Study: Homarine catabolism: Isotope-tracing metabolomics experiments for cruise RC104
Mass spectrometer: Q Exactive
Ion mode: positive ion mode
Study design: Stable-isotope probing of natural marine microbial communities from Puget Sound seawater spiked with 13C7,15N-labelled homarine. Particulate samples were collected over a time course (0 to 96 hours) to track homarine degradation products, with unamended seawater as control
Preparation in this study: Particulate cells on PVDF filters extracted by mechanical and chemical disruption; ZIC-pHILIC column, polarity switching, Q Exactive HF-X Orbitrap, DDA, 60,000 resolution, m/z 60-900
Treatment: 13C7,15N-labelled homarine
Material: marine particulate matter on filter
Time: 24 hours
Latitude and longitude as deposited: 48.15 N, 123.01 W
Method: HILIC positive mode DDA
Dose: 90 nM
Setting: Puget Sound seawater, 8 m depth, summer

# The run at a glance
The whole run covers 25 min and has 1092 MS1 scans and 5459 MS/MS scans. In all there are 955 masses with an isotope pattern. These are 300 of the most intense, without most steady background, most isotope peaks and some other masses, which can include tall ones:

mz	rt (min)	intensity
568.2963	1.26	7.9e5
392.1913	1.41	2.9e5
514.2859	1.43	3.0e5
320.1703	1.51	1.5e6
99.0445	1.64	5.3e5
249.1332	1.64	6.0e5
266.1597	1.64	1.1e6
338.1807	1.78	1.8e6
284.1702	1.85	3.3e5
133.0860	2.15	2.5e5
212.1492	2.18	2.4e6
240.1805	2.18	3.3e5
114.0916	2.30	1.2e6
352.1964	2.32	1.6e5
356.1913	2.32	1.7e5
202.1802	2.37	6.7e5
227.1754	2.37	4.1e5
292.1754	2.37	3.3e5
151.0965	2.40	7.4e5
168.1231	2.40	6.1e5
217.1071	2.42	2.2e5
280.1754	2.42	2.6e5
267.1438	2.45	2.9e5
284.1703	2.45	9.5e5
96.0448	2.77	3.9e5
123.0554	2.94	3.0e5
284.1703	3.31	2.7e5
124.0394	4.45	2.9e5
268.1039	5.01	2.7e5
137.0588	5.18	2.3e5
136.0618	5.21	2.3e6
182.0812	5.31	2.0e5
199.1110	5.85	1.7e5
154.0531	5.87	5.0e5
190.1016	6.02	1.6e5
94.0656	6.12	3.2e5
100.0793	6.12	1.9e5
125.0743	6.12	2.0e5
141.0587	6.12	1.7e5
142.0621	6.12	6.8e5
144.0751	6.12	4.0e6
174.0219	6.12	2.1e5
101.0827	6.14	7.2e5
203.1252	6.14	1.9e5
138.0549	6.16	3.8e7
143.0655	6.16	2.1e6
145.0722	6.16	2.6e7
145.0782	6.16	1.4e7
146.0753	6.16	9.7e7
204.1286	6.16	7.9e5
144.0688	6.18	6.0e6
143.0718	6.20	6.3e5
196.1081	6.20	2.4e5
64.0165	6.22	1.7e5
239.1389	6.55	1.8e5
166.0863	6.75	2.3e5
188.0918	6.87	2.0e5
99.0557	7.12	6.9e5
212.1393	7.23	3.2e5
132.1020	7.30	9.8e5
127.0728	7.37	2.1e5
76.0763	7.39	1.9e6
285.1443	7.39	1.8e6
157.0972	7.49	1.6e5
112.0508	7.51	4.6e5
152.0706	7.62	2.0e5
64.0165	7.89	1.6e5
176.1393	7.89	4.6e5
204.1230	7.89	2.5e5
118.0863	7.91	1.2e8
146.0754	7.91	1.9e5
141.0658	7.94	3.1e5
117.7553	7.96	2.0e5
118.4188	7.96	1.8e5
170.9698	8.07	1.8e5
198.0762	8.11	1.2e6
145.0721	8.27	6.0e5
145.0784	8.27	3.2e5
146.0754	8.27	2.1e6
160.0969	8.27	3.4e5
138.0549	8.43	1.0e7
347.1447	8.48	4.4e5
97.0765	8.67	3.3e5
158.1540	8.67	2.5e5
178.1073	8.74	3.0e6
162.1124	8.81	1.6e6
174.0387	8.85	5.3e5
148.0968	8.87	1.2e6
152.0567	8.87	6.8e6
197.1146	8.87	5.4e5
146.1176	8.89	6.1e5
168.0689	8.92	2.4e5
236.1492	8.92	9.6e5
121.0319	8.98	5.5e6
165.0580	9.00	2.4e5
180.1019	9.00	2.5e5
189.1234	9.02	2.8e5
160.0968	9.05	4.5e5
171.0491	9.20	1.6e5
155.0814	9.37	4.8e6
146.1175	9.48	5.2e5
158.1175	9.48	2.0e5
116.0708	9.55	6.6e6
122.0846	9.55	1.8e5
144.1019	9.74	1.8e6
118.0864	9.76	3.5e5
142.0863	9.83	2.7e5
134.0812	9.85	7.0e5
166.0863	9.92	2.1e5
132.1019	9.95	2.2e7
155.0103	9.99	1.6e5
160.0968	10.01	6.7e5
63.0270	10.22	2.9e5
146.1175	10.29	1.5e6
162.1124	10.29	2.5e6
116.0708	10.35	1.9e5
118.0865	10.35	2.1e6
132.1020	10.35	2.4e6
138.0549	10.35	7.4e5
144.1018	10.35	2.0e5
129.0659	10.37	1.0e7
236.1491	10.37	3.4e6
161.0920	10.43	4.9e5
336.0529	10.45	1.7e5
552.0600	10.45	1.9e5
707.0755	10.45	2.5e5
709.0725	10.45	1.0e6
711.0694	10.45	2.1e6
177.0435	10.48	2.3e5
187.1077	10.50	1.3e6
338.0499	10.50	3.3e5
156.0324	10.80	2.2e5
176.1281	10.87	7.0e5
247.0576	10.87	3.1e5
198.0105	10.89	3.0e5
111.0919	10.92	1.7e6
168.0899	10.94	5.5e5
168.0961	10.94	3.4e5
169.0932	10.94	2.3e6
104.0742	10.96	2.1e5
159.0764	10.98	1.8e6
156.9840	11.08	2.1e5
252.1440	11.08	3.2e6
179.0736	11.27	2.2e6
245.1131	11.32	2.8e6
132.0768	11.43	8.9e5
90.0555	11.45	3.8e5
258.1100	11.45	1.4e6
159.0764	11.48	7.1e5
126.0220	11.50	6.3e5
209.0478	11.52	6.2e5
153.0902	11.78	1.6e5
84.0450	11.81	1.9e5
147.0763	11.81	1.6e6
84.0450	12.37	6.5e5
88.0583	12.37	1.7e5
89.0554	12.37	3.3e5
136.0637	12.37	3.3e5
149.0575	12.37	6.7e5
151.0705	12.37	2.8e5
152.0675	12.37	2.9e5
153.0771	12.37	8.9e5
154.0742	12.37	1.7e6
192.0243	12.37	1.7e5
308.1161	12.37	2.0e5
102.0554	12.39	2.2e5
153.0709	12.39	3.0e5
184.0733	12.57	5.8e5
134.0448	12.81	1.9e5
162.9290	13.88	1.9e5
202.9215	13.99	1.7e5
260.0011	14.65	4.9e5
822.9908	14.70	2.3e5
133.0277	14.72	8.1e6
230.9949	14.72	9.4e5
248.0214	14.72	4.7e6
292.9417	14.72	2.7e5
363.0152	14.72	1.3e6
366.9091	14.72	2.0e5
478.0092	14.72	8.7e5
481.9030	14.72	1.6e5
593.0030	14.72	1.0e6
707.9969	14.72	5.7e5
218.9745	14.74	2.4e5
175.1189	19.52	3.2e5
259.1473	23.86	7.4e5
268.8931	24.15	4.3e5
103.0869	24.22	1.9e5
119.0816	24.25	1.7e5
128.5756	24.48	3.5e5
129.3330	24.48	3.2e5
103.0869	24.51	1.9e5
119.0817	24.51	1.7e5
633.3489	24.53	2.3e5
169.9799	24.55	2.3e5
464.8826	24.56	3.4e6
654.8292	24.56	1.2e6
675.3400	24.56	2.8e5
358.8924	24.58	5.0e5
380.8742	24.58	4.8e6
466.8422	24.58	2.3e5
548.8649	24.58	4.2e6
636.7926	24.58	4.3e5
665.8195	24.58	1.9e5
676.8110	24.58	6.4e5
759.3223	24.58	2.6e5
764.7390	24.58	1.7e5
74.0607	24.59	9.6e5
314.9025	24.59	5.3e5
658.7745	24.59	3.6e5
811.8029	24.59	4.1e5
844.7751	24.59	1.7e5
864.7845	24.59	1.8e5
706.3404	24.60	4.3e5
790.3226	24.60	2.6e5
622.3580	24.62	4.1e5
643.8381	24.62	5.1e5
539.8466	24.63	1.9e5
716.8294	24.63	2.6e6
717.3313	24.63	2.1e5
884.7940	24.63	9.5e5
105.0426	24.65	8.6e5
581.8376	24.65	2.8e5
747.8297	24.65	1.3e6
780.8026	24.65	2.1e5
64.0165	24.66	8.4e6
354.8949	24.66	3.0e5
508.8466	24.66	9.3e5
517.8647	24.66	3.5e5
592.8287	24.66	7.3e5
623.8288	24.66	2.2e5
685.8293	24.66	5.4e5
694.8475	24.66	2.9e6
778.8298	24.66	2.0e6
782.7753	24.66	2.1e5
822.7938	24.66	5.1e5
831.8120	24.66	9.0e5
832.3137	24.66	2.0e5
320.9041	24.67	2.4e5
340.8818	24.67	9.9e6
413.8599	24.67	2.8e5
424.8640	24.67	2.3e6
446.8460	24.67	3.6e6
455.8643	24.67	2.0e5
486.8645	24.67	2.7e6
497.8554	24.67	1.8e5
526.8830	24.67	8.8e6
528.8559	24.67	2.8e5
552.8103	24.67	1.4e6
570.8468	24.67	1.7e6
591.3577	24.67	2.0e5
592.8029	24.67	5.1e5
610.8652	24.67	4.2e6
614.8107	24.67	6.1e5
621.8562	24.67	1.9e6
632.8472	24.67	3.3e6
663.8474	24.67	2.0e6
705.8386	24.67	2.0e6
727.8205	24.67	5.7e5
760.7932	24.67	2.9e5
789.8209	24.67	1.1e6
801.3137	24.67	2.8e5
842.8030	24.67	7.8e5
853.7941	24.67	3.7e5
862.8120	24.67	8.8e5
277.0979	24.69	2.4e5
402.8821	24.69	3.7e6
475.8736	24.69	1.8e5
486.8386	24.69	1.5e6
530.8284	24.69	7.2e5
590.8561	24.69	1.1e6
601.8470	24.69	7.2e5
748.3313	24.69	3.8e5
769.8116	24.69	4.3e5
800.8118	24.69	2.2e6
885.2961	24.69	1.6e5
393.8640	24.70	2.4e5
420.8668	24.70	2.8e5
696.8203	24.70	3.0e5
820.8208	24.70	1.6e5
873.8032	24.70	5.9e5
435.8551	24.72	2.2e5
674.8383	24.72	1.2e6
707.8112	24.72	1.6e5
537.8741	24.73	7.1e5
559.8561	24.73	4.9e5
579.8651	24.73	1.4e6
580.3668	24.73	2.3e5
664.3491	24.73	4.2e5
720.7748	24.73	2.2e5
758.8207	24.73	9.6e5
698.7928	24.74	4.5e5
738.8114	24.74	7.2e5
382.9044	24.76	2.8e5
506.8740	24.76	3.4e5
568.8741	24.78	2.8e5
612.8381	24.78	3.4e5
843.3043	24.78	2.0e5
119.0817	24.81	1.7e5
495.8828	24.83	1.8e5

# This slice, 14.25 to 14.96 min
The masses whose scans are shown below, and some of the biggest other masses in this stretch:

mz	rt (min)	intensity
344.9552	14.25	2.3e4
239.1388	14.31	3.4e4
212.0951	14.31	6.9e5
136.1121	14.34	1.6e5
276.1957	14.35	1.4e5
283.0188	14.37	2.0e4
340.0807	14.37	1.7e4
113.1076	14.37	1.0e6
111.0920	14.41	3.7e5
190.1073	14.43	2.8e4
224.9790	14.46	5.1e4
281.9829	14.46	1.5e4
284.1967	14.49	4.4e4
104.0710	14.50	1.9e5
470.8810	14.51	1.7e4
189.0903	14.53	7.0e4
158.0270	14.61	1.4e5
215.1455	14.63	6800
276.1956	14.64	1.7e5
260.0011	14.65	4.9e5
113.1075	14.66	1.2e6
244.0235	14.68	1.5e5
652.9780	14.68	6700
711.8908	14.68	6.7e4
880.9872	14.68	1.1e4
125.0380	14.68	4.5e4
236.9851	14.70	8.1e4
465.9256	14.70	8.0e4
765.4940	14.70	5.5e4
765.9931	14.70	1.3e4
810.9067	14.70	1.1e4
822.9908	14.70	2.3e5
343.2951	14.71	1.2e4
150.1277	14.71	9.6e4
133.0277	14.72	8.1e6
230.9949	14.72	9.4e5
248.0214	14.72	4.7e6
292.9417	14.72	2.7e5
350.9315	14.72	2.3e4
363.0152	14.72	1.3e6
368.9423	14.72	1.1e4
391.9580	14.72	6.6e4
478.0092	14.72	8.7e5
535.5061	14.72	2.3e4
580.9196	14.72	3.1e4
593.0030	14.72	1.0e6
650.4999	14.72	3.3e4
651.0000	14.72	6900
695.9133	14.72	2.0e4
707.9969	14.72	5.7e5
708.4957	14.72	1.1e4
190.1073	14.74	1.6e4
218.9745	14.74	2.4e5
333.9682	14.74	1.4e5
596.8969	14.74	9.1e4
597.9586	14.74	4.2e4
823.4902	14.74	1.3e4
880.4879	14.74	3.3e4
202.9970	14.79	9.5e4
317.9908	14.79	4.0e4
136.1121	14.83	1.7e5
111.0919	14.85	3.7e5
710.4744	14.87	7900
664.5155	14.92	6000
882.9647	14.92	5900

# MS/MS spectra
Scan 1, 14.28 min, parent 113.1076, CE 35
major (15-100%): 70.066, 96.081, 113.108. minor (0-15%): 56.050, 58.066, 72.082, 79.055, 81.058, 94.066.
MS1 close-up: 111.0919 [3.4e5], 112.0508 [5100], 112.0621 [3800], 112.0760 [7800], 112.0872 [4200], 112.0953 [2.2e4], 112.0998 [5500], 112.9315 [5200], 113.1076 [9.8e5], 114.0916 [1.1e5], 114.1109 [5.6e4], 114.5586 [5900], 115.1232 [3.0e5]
Likely formula C6H12N2 ([M+H]+, ion C6H13N2+). Confidence 0.96.
Annotated peaks:
- 58.066: C3H8N+
- 70.066: C4H8N+
- 72.082: C4H10N+
- 96.081: C6H10N+
- 113.108: C6H13N2+ precursor

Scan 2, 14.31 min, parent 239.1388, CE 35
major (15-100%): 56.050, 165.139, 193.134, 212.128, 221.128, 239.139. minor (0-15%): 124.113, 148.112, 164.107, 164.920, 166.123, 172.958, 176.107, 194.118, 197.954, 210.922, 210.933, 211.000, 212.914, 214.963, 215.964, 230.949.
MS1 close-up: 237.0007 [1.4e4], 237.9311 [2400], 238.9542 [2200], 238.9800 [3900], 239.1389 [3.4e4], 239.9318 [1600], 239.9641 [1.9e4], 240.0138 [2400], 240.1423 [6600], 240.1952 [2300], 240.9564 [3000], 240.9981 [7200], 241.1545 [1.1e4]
Ion formula C12H19N2O3+; adduct and structure open. Confidence 0.98.
Annotated peaks:
- 56.050: C3H6N+
- 124.113: C8H14N+
- 148.112: C10H14N+
- 164.107: C10H14NO+
- 165.139: C10H17N2+
- 166.123: C10H16NO+
- 176.107: C11H14NO+
- 193.134: C11H17N2O+
- 194.118: C11H16NO2+
- 212.128: C11H18NO3+
- 221.128: C12H17N2O2+
- 239.139: C12H19N2O3+ precursor
Ranked candidates for C12H18N2O3 [M+H]+:
- O=C(O)C1C2CNCC(C2)C2CCCC(=O)N21: 0.04
- 2-amino-6-(2-formyl-5-methylpyrrol-1-yl)hexanoic acid, Cc1ccc(C=O)n1CCCCC(N)C(=O)O (in silico): 0.04
- O=C(O)C1CC2(CN1)CC1(CCCC1)NC2=O: 0.03
- something else: 0.89

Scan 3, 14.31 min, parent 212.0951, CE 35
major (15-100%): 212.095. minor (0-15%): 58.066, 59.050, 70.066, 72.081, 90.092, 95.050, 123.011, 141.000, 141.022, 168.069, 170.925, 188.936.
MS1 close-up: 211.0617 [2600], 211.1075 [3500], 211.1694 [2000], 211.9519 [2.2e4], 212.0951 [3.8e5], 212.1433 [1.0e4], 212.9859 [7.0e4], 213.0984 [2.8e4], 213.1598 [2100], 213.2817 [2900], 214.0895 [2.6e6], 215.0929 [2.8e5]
Ion formula C7H18NO4S+; adduct and structure open. Confidence 1.00. Likely class: Organic sulfonic acids and derivatives.
Annotated peaks:
- 58.066: C3H8N+
- 59.050: C3H7O+
- 70.066: C4H8N+
- 72.081: C4H10N+
- 90.092: C4H12NO+
- 95.050: C6H7O+
- 123.011: C3H7O3S+
- 141.022: C3H9O4S+
- 168.069: C5H14NO3S+
- 212.095: C7H18NO4S+ precursor

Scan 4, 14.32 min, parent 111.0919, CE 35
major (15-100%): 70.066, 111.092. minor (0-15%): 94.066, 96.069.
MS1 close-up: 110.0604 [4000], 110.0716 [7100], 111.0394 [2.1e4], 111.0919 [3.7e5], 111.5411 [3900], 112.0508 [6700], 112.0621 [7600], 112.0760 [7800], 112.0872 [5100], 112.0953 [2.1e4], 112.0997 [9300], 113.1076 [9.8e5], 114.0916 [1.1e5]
Ion formula C6H11N2+; adduct and structure open. Confidence 0.99.
Annotated peaks:
- 70.066: C4H8N+
- 111.092: C6H11N2+ precursor

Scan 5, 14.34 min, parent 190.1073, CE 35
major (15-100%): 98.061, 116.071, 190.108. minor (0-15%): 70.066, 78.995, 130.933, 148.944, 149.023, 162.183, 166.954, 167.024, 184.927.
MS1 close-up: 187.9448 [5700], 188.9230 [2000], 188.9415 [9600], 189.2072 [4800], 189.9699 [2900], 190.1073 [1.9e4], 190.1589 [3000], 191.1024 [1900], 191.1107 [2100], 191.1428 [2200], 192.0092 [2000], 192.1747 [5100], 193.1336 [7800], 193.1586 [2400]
Ion formula C8H16NO4+; adduct and structure open. Confidence 1.00. Likely class: Carboxylic acids and derivatives.
Annotated peaks:
- 70.066: C4H8N+
- 98.061: C5H8NO+
- 116.071: C5H10NO2+
- 190.108: C8H16NO4+ precursor

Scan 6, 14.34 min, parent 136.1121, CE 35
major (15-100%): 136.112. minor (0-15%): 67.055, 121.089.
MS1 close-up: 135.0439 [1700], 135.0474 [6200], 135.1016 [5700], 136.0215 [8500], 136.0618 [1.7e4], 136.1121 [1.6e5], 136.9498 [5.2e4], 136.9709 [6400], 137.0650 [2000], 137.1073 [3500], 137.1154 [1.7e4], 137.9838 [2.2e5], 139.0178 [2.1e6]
Ion formula C9H14N+; adduct and structure open. Confidence 1.00.
Annotated peaks:
- 67.055: C5H7+
- 121.089: C8H11N+•
- 136.112: C9H14N+ precursor

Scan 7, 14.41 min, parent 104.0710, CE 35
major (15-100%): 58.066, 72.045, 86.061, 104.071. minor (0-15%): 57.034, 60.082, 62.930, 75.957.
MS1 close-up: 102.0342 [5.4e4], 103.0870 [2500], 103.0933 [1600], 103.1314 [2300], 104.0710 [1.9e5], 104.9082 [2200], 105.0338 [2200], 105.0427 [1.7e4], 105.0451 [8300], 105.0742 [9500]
Likely formula C4H9NO2 ([M+H]+, ion C4H10NO2+). Confidence 0.98. Likely class: Carboxylic acids and derivatives.
Annotated peaks:
- 57.034: C3H5O+
- 58.066: C3H8N+
- 60.082: C3H10N+
- 72.045: C3H6NO+
- 86.061: C4H8NO+
- 104.071: C4H10NO2+ precursor
Ranked candidates for C4H9NO2 [M+H]+:
- 3-aminoisobutanoic acid, CC(CN)C(=O)O: 0.46
- something else: 0.54

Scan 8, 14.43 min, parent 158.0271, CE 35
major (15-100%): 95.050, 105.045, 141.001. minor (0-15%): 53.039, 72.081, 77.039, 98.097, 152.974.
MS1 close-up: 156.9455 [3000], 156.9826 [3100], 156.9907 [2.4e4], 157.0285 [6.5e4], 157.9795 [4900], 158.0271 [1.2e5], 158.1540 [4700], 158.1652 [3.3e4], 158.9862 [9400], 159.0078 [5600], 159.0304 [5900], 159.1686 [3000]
Level 2: Benzenesulfonamide | C6H7NO2S | [M+H]+ | N=S(=O)(O)c1ccccc1.
Annotated peaks:
- 53.039: C4H5+
- 77.039: C6H5+ phenyl
- 95.050: C6H7O+
- 141.001: C6H5O2S+

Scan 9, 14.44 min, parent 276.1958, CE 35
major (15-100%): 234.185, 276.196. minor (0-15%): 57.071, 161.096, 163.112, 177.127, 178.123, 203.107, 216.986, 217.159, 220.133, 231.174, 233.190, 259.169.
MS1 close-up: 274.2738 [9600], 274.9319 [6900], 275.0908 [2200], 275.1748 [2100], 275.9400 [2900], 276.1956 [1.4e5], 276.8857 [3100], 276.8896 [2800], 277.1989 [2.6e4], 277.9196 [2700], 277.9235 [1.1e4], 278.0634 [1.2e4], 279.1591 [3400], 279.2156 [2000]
Ion formula C17H26NO2+; adduct and structure open. Confidence 0.93.
Annotated peaks:
- 57.071: C4H9+
- 161.096: C11H13O+
- 177.127: C12H17O+
- 217.159: C15H21O+
- 220.133: C13H18NO2+
- 233.190: C16H25O+
- 234.185: C15H24NO+
- 259.169: C17H23O2+
- 276.196: C17H26NO2+ precursor
Ranked candidates for C17H25NO2 [M+H]+:
- CC(C)(C)c1cc(C2CC(=O)N2)cc(C(C)(C)C)c1O (in silico): 0.10
- 3-(3,5-ditert-butyl-2-hydroxyphenyl)prop-2-enamide, CC(C)(C)c1cc(C=CC(N)=O)c(O)c(C(C)(C)C)c1: 0.03
- something else: 0.87

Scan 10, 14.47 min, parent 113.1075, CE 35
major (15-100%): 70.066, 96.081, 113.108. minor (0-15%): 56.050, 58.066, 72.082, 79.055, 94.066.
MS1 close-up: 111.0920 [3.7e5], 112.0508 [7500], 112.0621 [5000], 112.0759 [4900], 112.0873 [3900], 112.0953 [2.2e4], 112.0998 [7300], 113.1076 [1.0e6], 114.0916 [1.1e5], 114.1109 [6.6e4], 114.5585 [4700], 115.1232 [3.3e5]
Likely formula C6H12N2 ([M+H]+, ion C6H13N2+). Confidence 0.96.
Annotated peaks:
- 56.050: C3H6N+
- 58.066: C3H8N+
- 70.066: C4H8N+
- 72.082: C4H10N+
- 96.081: C6H10N+
- 113.108: C6H13N2+ precursor

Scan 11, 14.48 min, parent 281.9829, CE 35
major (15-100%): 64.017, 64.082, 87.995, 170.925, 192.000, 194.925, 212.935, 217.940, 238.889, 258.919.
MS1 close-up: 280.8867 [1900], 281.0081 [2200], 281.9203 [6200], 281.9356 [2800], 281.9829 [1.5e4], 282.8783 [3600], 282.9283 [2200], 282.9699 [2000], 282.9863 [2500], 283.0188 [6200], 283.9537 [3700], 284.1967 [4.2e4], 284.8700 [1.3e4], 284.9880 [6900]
Reads as inorganic or metal-containing ion. Confidence 0.65.

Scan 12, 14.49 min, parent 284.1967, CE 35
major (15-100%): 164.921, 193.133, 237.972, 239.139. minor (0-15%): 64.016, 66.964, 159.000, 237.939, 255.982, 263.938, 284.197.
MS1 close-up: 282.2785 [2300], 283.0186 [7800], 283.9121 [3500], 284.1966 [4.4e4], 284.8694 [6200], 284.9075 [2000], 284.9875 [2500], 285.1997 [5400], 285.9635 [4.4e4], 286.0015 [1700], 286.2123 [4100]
Reads as inorganic or metal-containing ion. Confidence 0.80.

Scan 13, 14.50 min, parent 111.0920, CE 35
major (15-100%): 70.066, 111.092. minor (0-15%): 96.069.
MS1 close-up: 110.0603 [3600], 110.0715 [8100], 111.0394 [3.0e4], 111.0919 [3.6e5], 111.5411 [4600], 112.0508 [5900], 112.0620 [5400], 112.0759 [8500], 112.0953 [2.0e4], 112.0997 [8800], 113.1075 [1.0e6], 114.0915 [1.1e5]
Ion formula C6H11N2+; adduct and structure open. Confidence 0.99.
Annotated peaks:
- 70.066: C4H8N+
- 111.092: C6H11N2+ precursor

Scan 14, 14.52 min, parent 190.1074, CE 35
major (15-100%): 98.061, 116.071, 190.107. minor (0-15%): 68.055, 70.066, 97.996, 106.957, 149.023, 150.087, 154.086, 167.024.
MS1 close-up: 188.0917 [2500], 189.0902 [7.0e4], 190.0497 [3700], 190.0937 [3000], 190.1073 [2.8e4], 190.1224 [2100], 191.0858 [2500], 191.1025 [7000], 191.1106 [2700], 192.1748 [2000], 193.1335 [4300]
Ion formula C8H16NO4+; adduct and structure open. Confidence 1.00. Likely class: Carboxylic acids and derivatives.
Annotated peaks:
- 98.061: C5H8NO+
- 116.071: C5H10NO2+
- 190.107: C8H16NO4+ precursor

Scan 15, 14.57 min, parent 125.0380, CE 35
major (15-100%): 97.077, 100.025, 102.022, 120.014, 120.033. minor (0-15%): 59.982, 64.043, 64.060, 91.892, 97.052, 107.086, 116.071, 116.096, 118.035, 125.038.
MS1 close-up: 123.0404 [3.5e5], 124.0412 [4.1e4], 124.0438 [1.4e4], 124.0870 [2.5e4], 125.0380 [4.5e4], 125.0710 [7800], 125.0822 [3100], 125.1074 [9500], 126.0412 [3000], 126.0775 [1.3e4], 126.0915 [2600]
No formula scored well. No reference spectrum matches.

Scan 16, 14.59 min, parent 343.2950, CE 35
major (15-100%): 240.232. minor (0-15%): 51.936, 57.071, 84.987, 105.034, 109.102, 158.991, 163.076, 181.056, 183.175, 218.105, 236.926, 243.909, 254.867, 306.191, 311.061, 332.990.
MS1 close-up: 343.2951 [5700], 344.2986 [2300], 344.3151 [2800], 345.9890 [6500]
Ion formula C19H39N2O3+; adduct and structure open. Confidence 0.92. Likely class: Carboxylic acids and derivatives.
Annotated peaks:
- 163.076: C10H11O2+
- 240.232: C15H30NO+

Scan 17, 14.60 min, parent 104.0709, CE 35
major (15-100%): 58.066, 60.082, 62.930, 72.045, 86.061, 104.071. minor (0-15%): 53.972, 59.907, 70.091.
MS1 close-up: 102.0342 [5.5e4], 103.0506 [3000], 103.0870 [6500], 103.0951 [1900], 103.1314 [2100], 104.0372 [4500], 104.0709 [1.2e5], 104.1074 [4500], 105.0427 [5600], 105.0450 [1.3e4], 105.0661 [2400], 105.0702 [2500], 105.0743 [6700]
Likely formula C4H9NO2 ([M+H]+, ion C4H10NO2+). Confidence 0.97. Likely class: Carboxylic acids and derivatives.
Annotated peaks:
- 58.066: C3H8N+
- 60.082: C3H10N+
- 72.045: C3H6NO+
- 86.061: C4H8NO+
- 104.071: C4H10NO2+ precursor
Ranked candidates for C4H9NO2 [M+H]+:
- 3-aminoisobutanoic acid, CC(CN)C(=O)O: 0.46
- something else: 0.54

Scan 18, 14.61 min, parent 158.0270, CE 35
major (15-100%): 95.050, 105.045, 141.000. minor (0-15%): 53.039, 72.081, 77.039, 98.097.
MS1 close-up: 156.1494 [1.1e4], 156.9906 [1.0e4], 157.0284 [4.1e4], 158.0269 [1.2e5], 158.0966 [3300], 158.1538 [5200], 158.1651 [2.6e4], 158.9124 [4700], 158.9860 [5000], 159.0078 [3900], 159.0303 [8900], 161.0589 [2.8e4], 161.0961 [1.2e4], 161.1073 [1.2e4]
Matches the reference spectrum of Benzenesulfonamide. Formula C6H7NO2S, ion [M+H]+, structure N=S(=O)(O)c1ccccc1. Stereochemistry is not determined.
Annotated peaks:
- 53.039: C4H5+
- 77.039: C6H5+ phenyl
- 95.050: C6H7O+
- 141.000: C6H5O2S+

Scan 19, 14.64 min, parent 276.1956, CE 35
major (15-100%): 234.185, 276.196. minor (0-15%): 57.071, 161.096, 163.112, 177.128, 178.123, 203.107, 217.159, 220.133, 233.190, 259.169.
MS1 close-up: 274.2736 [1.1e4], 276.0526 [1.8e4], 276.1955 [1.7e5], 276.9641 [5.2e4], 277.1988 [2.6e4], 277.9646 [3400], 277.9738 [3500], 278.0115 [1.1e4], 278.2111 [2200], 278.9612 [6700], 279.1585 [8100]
Ion formula C17H26NO2+; adduct and structure open. Confidence 0.93.
Annotated peaks:
- 57.071: C4H9+
- 161.096: C11H13O+
- 177.128: C12H17O+
- 217.159: C15H21O+
- 220.133: C13H18NO2+
- 233.190: C16H25O+
- 234.185: C15H24NO+
- 276.196: C17H26NO2+ precursor
Ranked candidates for C17H25NO2 [M+H]+:
- CC(C)(C)c1cc(C2CC(=O)N2)cc(C(C)(C)C)c1O (in silico): 0.10
- 3-(3,5-ditert-butyl-2-hydroxyphenyl)prop-2-enamide, CC(C)(C)c1cc(C=CC(N)=O)c(O)c(C(C)(C)C)c1: 0.03
- something else: 0.87

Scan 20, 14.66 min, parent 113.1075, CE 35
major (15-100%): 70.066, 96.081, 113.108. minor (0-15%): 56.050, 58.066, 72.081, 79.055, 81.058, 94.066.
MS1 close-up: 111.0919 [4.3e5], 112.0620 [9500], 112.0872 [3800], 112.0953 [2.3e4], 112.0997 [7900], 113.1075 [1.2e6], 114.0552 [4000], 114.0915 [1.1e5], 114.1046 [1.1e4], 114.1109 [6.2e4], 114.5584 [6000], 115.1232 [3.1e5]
Likely formula C6H12N2 ([M+H]+, ion C6H13N2+). Confidence 0.96.
Annotated peaks:
- 58.066: C3H8N+
- 70.066: C4H8N+
- 72.081: C4H10N+
- 96.081: C6H10N+
- 113.108: C6H13N2+ precursor

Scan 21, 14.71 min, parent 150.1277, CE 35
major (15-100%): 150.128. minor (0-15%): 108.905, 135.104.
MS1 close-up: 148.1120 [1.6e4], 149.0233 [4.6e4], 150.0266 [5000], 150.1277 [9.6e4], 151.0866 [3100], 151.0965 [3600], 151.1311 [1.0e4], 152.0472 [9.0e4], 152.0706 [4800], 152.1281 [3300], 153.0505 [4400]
Ion formula C10H16N+; adduct and structure open. This scan alone may not settle the call. Confidence 0.98.
Annotated peaks:
- 135.104: C9H13N+•
- 150.128: C10H16N+ precursor

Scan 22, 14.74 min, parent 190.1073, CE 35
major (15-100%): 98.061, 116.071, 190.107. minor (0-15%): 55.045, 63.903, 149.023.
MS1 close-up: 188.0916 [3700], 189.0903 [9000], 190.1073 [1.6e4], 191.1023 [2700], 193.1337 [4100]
Ion formula C8H16NO4+; adduct and structure open. Confidence 1.00. Likely class: Carboxylic acids and derivatives.
Annotated peaks:
- 98.061: C5H8NO+
- 116.071: C5H10NO2+
- 190.107: C8H16NO4+ precursor

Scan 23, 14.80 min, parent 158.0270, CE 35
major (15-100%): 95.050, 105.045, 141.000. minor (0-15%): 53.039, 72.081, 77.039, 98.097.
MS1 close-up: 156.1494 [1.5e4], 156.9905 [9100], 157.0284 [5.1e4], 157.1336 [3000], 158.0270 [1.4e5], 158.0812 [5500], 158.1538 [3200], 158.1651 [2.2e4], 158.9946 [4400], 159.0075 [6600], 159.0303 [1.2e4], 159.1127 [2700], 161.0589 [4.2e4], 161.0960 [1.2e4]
Putatively Benzenesulfonamide (C6H7NO2S, [M+H]+): c1cccc(S(=N)(=O)O)c1.
Annotated peaks:
- 53.039: C4H5+
- 77.039: C6H5+ phenyl
- 95.050: C6H7O+
- 141.000: C6H5O2S+

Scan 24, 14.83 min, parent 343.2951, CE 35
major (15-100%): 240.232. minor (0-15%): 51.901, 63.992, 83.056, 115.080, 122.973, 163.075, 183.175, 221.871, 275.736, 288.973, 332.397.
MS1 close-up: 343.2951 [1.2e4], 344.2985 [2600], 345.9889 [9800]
Ion formula C19H39N2O3+; adduct and structure open. Confidence 0.93. Likely class: Carboxylic acids and derivatives.
Annotated peaks:
- 163.075: C10H11O2+
- 240.232: C15H30NO+

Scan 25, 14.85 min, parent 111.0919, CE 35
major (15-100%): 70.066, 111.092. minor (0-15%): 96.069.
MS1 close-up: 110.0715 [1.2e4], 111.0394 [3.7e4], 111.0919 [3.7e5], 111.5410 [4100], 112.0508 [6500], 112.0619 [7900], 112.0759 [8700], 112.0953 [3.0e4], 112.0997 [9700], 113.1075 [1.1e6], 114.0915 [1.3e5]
Ion formula C6H11N2+; adduct and structure open. Confidence 0.99.
Annotated peaks:
- 70.066: C4H8N+
- 111.092: C6H11N2+ precursor

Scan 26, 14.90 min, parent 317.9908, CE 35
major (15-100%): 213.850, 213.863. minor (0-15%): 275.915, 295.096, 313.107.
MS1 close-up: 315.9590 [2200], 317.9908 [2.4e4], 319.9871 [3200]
Reads as inorganic or metal-containing ion. Confidence 0.65.

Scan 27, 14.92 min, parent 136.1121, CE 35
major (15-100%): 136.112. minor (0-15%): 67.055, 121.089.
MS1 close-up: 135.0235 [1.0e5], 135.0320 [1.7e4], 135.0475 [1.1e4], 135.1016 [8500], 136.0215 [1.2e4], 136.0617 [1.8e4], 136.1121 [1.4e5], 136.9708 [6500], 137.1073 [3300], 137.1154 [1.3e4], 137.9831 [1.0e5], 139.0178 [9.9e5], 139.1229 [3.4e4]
Ion formula C9H14N+; adduct and structure open. Confidence 1.00.
Annotated peaks:
- 67.055: C5H7+
- 121.089: C8H11N+•
- 136.112: C9H14N+ precursor

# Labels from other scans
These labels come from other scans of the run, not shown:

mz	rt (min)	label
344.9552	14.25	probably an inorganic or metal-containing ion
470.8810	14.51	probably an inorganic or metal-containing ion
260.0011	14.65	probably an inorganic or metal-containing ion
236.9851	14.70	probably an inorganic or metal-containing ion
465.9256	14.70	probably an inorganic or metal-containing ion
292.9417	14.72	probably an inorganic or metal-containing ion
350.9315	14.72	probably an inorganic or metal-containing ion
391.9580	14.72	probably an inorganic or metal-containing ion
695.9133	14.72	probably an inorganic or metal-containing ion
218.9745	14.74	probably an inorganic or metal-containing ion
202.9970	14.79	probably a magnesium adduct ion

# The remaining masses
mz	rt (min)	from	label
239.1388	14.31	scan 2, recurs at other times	C12H19N2O3+ (perhaps background, or a peak's tail)
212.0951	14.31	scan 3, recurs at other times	C7H18NO4S+ (perhaps background, or a peak's tail)
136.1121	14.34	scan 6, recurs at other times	C9H14N+ (perhaps background, or a peak's tail)
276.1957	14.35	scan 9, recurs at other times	C17H26NO2+ (perhaps background, or a peak's tail)
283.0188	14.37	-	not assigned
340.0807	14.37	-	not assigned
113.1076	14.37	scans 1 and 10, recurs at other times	probably C6H12N2 [M+H]+ (perhaps background, or a peak's tail)
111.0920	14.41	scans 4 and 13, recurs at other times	C6H11N2+ (perhaps background, or a peak's tail)
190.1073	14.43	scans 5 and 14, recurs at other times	C8H16NO4+ (perhaps background, or a peak's tail)
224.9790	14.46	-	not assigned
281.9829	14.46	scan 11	probably an inorganic or metal-containing ion
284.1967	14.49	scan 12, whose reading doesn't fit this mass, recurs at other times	not assigned (perhaps background, or a peak's tail)
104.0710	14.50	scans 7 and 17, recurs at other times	probably C4H9NO2 [M+H]+ (perhaps background, or a peak's tail)
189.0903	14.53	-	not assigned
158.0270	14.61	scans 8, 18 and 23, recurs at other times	putatively Benzenesulfonamide, C6H7NO2S [M+H]+ (perhaps background, or a peak's tail)
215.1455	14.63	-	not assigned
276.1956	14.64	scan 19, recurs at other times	C17H26NO2+ (perhaps background, or a peak's tail)
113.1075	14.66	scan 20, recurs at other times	probably C6H12N2 [M+H]+ (perhaps background, or a peak's tail)
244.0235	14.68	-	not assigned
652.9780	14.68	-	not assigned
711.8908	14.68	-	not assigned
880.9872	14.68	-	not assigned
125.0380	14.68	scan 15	not assigned
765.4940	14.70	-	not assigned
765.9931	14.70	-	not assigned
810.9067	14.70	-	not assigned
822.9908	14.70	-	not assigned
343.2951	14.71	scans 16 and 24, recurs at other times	C19H39N2O3+ (perhaps background, or a peak's tail)
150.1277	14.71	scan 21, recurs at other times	probably C10H16N+ (perhaps background, or a peak's tail)
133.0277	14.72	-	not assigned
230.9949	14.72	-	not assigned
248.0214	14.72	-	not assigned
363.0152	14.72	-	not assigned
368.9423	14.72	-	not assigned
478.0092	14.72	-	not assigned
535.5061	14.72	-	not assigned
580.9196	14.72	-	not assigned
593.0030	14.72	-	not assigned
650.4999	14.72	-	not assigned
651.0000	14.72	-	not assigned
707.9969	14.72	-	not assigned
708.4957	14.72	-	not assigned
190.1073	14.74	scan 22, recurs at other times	C8H16NO4+ (perhaps background, or a peak's tail)
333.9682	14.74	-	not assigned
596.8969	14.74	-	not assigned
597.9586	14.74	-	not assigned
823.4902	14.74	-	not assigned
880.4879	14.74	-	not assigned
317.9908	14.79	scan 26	probably an inorganic or metal-containing ion
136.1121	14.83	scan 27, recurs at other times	C9H14N+ (perhaps background, or a peak's tail)
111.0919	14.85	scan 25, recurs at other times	C6H11N2+ (perhaps background, or a peak's tail)
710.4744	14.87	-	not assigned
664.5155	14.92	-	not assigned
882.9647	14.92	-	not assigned